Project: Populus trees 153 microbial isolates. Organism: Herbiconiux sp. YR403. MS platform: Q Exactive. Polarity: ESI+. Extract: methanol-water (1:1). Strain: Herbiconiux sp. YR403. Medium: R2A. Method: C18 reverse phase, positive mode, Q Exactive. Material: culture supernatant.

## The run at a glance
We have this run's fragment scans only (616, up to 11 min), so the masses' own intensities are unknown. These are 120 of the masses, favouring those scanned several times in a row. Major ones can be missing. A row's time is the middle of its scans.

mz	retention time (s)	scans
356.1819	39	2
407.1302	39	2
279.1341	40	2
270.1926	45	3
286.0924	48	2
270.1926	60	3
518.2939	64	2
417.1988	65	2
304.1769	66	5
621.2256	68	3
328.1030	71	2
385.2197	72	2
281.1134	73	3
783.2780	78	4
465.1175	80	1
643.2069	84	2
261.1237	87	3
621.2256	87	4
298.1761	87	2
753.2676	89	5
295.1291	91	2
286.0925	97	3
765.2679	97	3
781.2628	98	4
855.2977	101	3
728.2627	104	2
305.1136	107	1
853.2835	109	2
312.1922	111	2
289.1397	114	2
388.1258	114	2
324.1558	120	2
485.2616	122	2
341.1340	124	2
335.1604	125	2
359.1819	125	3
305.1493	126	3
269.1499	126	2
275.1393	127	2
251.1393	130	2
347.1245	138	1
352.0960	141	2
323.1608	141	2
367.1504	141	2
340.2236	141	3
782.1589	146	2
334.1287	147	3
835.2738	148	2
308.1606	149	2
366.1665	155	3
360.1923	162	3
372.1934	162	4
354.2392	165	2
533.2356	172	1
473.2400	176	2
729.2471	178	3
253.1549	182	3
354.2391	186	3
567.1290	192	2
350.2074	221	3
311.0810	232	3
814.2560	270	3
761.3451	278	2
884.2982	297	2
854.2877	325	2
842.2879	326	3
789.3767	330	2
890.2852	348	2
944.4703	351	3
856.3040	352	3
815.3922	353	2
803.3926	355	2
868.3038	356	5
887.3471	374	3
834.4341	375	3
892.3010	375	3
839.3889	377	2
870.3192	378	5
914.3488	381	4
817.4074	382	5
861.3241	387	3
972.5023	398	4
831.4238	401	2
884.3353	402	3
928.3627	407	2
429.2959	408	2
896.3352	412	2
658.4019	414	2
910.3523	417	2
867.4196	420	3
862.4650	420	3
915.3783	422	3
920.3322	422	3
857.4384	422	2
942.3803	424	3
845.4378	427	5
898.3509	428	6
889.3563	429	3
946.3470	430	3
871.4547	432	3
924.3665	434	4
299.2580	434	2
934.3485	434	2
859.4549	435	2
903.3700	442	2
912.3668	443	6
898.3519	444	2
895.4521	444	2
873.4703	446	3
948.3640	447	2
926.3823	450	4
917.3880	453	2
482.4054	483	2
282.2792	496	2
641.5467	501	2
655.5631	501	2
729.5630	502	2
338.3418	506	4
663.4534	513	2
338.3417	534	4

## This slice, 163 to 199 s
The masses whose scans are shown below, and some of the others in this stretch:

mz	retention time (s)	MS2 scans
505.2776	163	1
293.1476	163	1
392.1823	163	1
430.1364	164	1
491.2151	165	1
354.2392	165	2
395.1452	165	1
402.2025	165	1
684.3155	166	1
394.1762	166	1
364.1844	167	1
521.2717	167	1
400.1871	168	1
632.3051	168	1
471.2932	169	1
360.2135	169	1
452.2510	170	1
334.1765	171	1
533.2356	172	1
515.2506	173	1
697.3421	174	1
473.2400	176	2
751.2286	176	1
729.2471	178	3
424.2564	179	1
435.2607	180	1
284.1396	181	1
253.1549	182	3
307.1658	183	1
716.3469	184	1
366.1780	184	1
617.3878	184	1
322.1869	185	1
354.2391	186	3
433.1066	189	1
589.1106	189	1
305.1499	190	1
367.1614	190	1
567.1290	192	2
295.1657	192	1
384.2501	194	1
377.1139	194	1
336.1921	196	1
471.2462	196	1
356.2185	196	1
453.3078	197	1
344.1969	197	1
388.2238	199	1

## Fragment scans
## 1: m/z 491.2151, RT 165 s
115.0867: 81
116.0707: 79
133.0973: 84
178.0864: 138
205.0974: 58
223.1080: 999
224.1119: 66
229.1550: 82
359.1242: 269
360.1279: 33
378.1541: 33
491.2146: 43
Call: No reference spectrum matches. Tentative formulas, best first: C21H36N2O9P+, score 0.67; C23H31N4O8+, score 0.08. Top candidate: [M+H]+ of C21H35N2O9P. Small ions: 133.0973 C5H13N2O2+, 116.0707 C5H10NO2+, 115.0867 C5H11N2O+.

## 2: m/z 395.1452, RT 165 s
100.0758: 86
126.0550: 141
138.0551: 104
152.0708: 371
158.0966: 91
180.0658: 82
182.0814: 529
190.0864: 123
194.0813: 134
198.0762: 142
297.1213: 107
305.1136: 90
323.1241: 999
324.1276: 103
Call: Best ion formula, uncertain: C18H23N2O8+.

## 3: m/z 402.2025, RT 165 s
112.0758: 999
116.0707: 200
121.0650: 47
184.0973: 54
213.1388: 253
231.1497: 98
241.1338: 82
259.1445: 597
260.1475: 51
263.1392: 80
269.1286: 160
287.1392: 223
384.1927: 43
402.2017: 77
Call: Likely formula C21H27N3O5 ([M+H]+, ion C21H28N3O5+).

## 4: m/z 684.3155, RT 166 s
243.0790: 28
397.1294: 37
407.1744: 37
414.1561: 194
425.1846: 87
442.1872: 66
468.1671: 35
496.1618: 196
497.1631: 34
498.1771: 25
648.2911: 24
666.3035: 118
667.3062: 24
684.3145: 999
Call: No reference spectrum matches. Tentative formulas, best first: C38H47NNaO9+, score 0.25. Neutral losses: H2O to 666.3035.

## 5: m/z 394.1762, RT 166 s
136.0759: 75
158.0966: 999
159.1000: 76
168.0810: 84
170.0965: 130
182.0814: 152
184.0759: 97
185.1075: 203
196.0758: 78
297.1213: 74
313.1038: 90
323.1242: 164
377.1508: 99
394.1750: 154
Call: Likely formula C22H23N3O4 ([M+H]+, ion C22H24N3O4+).
Chance of each structure for C22H23N3O4 [M+H]+:
0.16 CC1NC(C(=O)NC(Cc2ccc(O)cc2)C(=O)O)Cc2c1[nH]c1ccccc21 (in silico)
0.84 something else

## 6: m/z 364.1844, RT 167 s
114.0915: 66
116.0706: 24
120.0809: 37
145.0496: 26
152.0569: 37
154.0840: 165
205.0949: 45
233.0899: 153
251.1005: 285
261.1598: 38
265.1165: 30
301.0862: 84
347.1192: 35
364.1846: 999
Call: Likely formula C16H27N3O5 ([M+Na]+, ion C16H27N3NaO5+).

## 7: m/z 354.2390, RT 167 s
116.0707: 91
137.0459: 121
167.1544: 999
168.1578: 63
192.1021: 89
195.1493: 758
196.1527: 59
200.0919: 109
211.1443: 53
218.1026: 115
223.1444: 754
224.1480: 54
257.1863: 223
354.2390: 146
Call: Likely formula C18H31N3O4 ([M+H]+, ion C18H32N3O4+).

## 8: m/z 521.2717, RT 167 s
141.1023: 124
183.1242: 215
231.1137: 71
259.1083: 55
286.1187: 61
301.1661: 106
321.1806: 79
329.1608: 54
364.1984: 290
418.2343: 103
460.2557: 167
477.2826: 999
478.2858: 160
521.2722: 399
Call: Best ion formula, uncertain: C24H37N6O7+.

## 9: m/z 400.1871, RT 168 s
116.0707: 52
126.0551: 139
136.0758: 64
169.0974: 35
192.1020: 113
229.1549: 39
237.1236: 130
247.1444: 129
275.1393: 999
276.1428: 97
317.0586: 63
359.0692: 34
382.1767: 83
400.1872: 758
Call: Ion formula C21H26N3O5+; adduct and structure open.

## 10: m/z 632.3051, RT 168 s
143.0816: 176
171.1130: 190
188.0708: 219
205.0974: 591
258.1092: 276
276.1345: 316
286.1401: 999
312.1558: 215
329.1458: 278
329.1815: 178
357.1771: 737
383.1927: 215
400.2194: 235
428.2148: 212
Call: Best ion formula, uncertain: C29H42N7O9+.

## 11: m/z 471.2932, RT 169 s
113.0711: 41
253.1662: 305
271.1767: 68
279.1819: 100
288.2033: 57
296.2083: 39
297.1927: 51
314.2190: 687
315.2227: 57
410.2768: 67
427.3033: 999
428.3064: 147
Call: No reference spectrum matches. No formula scored well. Neutral losses: CO2 to 427.3033.

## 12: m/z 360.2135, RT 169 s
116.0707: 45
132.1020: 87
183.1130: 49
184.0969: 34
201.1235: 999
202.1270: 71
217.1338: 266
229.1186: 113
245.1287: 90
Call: Likely formula C16H29N3O6 ([M+H]+, ion C16H30N3O6+).

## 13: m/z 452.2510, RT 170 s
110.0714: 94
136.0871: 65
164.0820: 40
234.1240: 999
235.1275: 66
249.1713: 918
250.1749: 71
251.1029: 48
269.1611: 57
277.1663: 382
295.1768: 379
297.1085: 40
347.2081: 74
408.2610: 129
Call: Best ion formula, uncertain: C21H34N5O6+.

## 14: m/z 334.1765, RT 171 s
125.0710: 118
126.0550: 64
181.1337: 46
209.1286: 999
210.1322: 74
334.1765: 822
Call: Likely formula C17H23N3O4 ([M+H]+, ion C17H24N3O4+).

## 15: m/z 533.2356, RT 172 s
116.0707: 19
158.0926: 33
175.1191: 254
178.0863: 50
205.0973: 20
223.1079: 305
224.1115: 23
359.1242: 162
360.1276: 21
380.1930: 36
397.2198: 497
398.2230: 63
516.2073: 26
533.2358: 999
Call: Best ion formula, uncertain: C24H33N6O8+.

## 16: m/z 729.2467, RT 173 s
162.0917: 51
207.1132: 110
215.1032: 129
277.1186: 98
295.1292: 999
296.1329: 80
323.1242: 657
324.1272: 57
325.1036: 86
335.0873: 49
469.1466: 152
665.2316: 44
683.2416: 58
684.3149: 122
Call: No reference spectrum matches. Tentative formulas, best first: C30H41N4O17+, score 0.64. Top candidate: [M+H]+ of C30H40N4O17.

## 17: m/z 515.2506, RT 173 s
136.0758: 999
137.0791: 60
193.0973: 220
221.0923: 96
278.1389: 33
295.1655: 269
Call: Likely formula C26H34N4O7 ([M+H]+, ion C26H35N4O7+). Class: Polypeptides.
Chance of each structure for C26H34N4O7 [M+H]+:
0.22 CC(C)CC(NC(=O)C(Cc1ccc(O)cc1)NC(=O)C(Cc1ccc(O)cc1)NC(=O)CN)C(=O)O (in silico)
0.03 CCC(C)C(NC(=O)C(Cc1ccc(O)cc1)NC(=O)C(Cc1ccc(O)cc1)NC(=O)CN)C(=O)O (in silico)
0.75 something else

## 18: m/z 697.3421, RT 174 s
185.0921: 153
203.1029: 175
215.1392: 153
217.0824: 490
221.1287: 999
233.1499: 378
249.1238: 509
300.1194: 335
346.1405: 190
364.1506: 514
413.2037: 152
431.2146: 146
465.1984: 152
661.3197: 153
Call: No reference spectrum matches. No formula scored well. Neutral losses: 2 H2O to 661.3197.

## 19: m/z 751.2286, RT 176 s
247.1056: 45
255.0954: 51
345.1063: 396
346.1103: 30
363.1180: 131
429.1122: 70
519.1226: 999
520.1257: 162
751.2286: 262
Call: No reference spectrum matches. Tentative formulas, best first: C25H44N4O20P+, score 0.38.

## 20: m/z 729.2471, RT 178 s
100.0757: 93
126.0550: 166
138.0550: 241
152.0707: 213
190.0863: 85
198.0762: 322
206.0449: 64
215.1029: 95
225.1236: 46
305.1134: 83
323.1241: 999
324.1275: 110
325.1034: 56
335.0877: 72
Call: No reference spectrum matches. Tentative formulas, best first: C30H41N4O17+, score 0.58. Top candidate: [M+H]+ of C30H40N4O17. Small ions: 152.0707 C8H10NO2+, 138.0550 C7H8NO2+, 126.0550 C6H8NO2+, 100.0757 C5H10NO+.

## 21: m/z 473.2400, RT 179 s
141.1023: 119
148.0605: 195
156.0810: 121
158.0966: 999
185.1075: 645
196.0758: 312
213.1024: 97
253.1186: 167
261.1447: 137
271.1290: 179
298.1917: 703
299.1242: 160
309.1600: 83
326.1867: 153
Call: Likely formula C24H32N4O6 ([M+H]+, ion C24H33N4O6+).

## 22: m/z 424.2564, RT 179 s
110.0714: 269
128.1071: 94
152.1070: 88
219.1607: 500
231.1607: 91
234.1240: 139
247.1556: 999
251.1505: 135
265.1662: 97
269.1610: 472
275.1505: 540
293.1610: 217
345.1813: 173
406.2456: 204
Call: Likely formula C20H33N5O5 ([M+H]+, ion C20H34N5O5+).

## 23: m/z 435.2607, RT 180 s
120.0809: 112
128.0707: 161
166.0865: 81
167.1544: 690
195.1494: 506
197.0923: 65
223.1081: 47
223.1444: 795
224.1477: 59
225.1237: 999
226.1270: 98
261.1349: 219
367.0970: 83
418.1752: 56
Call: Likely formula C22H34N4O5 ([M+H]+, ion C22H35N4O5+).

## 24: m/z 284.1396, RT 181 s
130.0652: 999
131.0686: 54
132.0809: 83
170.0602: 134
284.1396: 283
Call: Level 2: cyclo(L-Trp-L-Pro) | C16H17N3O2 | [M+H]+ | O=C1NC(Cc2c[nH]c3ccccc23)C(=O)N2CCCC12

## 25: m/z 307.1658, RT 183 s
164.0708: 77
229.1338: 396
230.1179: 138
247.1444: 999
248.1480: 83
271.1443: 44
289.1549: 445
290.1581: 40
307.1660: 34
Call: Best ion formula, uncertain: C16H23N2O4+.

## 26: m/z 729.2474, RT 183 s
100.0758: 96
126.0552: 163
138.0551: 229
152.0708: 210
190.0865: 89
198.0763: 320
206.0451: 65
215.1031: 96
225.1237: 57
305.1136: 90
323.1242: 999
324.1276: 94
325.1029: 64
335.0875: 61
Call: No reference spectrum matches. Tentative formulas, best first: C30H41N4O17+, score 0.37. Small ions: 152.0708 C8H10NO2+, 138.0551 C7H8NO2+, 126.0552 C6H8NO2+, 100.0758 C5H10NO+.

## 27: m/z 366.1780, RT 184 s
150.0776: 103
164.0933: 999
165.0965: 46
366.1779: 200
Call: Best ion formula, uncertain: C16H24N5O5+. This scan alone may not settle the call.

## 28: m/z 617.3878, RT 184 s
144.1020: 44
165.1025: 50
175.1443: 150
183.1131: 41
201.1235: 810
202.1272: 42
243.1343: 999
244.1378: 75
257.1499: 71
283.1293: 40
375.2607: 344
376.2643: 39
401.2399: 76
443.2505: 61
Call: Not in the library, but it fragments like deferoxamine (CC(=O)N(O)CCCCCNC(=O)CCC(=O)N(O)CCCCCNC(=O)CCC(=O)N(O)CCCCCN) offset by +56.0262 = +C3H4O. 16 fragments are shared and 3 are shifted. Ion C28H53N6O9+, neutral C28H52N6O9. The link is tentative.

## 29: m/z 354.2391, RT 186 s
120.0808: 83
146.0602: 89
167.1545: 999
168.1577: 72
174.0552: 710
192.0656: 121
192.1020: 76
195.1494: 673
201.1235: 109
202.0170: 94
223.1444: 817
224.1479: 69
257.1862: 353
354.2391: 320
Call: Likely formula C18H31N3O4 ([M+H]+, ion C18H32N3O4+).

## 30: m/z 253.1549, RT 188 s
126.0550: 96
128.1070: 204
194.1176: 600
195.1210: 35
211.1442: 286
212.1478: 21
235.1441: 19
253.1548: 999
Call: Likely formula C13H20N2O3 ([M+H]+, ion C13H21N2O3+).

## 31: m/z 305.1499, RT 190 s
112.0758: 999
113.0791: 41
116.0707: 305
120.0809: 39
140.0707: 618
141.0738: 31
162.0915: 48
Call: Likely formula C16H20N2O4 ([M+H]+, ion C16H21N2O4+). Class: Carboxylic acids and derivatives.
Chance of each structure for C16H20N2O4 [M+H]+:
0.28 CC(=O)N1CCCC1C(=O)NC(Cc1ccccc1)C(=O)O
0.06 CC(=O)NC(Cc1ccccc1)C(=O)N1CCCC1C(=O)O
0.66 something else

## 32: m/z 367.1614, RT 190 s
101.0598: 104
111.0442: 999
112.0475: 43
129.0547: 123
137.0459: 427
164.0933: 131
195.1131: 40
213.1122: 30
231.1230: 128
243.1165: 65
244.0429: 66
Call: Likely formula C16H22N4O6 ([M+H]+, ion C16H23N4O6+).

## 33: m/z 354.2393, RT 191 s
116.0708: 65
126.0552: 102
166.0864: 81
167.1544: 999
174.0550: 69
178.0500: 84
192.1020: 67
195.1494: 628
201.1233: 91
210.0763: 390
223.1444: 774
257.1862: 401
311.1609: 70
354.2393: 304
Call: Likely formula C18H31N3O4 ([M+H]+, ion C18H32N3O4+).

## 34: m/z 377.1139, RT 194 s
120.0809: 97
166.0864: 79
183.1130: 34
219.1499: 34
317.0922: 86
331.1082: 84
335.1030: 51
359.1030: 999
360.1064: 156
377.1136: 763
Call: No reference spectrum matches. Tentative formulas, best first: C16H22N2NaO5S+, score 0.51. Top candidate: [M+Na]+ of C16H22N2O5S. Neutral losses: H2O to 359.1030. Small ions: 120.0809 C8H10N+.

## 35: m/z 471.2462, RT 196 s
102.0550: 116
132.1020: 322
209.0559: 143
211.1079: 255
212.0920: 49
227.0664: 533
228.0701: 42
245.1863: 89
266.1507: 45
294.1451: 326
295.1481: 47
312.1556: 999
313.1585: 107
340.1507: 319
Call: Best ion formula, uncertain: C21H35N4O8+.

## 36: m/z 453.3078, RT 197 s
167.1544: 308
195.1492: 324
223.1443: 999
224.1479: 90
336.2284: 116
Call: Likely formula C23H40N4O5 ([M+H]+, ion C23H41N4O5+).

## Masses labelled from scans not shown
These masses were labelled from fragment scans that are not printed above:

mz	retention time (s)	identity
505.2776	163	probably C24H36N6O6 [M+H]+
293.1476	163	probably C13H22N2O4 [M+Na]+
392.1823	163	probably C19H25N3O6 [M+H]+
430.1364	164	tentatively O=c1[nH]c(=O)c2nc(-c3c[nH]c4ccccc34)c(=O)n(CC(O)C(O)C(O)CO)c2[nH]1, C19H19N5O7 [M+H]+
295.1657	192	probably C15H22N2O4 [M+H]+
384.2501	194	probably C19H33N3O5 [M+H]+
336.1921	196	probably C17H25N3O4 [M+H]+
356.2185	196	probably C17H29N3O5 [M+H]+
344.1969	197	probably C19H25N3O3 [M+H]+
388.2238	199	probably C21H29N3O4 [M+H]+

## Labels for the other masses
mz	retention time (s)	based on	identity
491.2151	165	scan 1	unknown
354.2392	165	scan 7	probably C18H31N3O4 [M+H]+
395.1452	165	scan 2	tentatively C18H23N2O8+
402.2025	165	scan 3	probably C21H27N3O5 [M+H]+
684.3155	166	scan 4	unknown
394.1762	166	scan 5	probably C22H23N3O4 [M+H]+
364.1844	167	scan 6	probably C16H27N3O5 [M+Na]+
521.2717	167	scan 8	tentatively C24H37N6O7+
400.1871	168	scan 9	C21H26N3O5+
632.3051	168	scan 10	tentatively C29H42N7O9+
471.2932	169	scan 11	unknown
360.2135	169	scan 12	probably C16H29N3O6 [M+H]+
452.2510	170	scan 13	tentatively C21H34N5O6+
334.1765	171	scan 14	probably C17H23N3O4 [M+H]+
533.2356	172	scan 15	tentatively C24H33N6O8+
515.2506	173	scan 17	probably C26H34N4O7 [M+H]+
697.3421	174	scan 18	unknown
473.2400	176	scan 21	probably C24H32N4O6 [M+H]+
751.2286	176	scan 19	unknown
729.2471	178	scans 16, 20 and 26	unknown
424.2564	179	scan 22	probably C20H33N5O5 [M+H]+
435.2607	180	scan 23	probably C22H34N4O5 [M+H]+
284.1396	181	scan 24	putatively cyclo(L-Trp-L-Pro), C16H17N3O2 [M+H]+
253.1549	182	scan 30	probably C13H20N2O3 [M+H]+
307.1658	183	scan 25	tentatively C16H23N2O4+
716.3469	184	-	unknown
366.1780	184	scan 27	tentatively C16H24N5O5+
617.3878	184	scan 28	C28H53N6O9+
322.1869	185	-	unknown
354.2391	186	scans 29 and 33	probably C18H31N3O4 [M+H]+
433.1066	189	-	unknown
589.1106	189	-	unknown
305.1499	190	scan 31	probably C16H20N2O4 [M+H]+
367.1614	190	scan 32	probably C16H22N4O6 [M+H]+
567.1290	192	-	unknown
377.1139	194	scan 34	unknown
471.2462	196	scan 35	tentatively C21H35N4O8+
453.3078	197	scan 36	probably C23H40N4O5 [M+H]+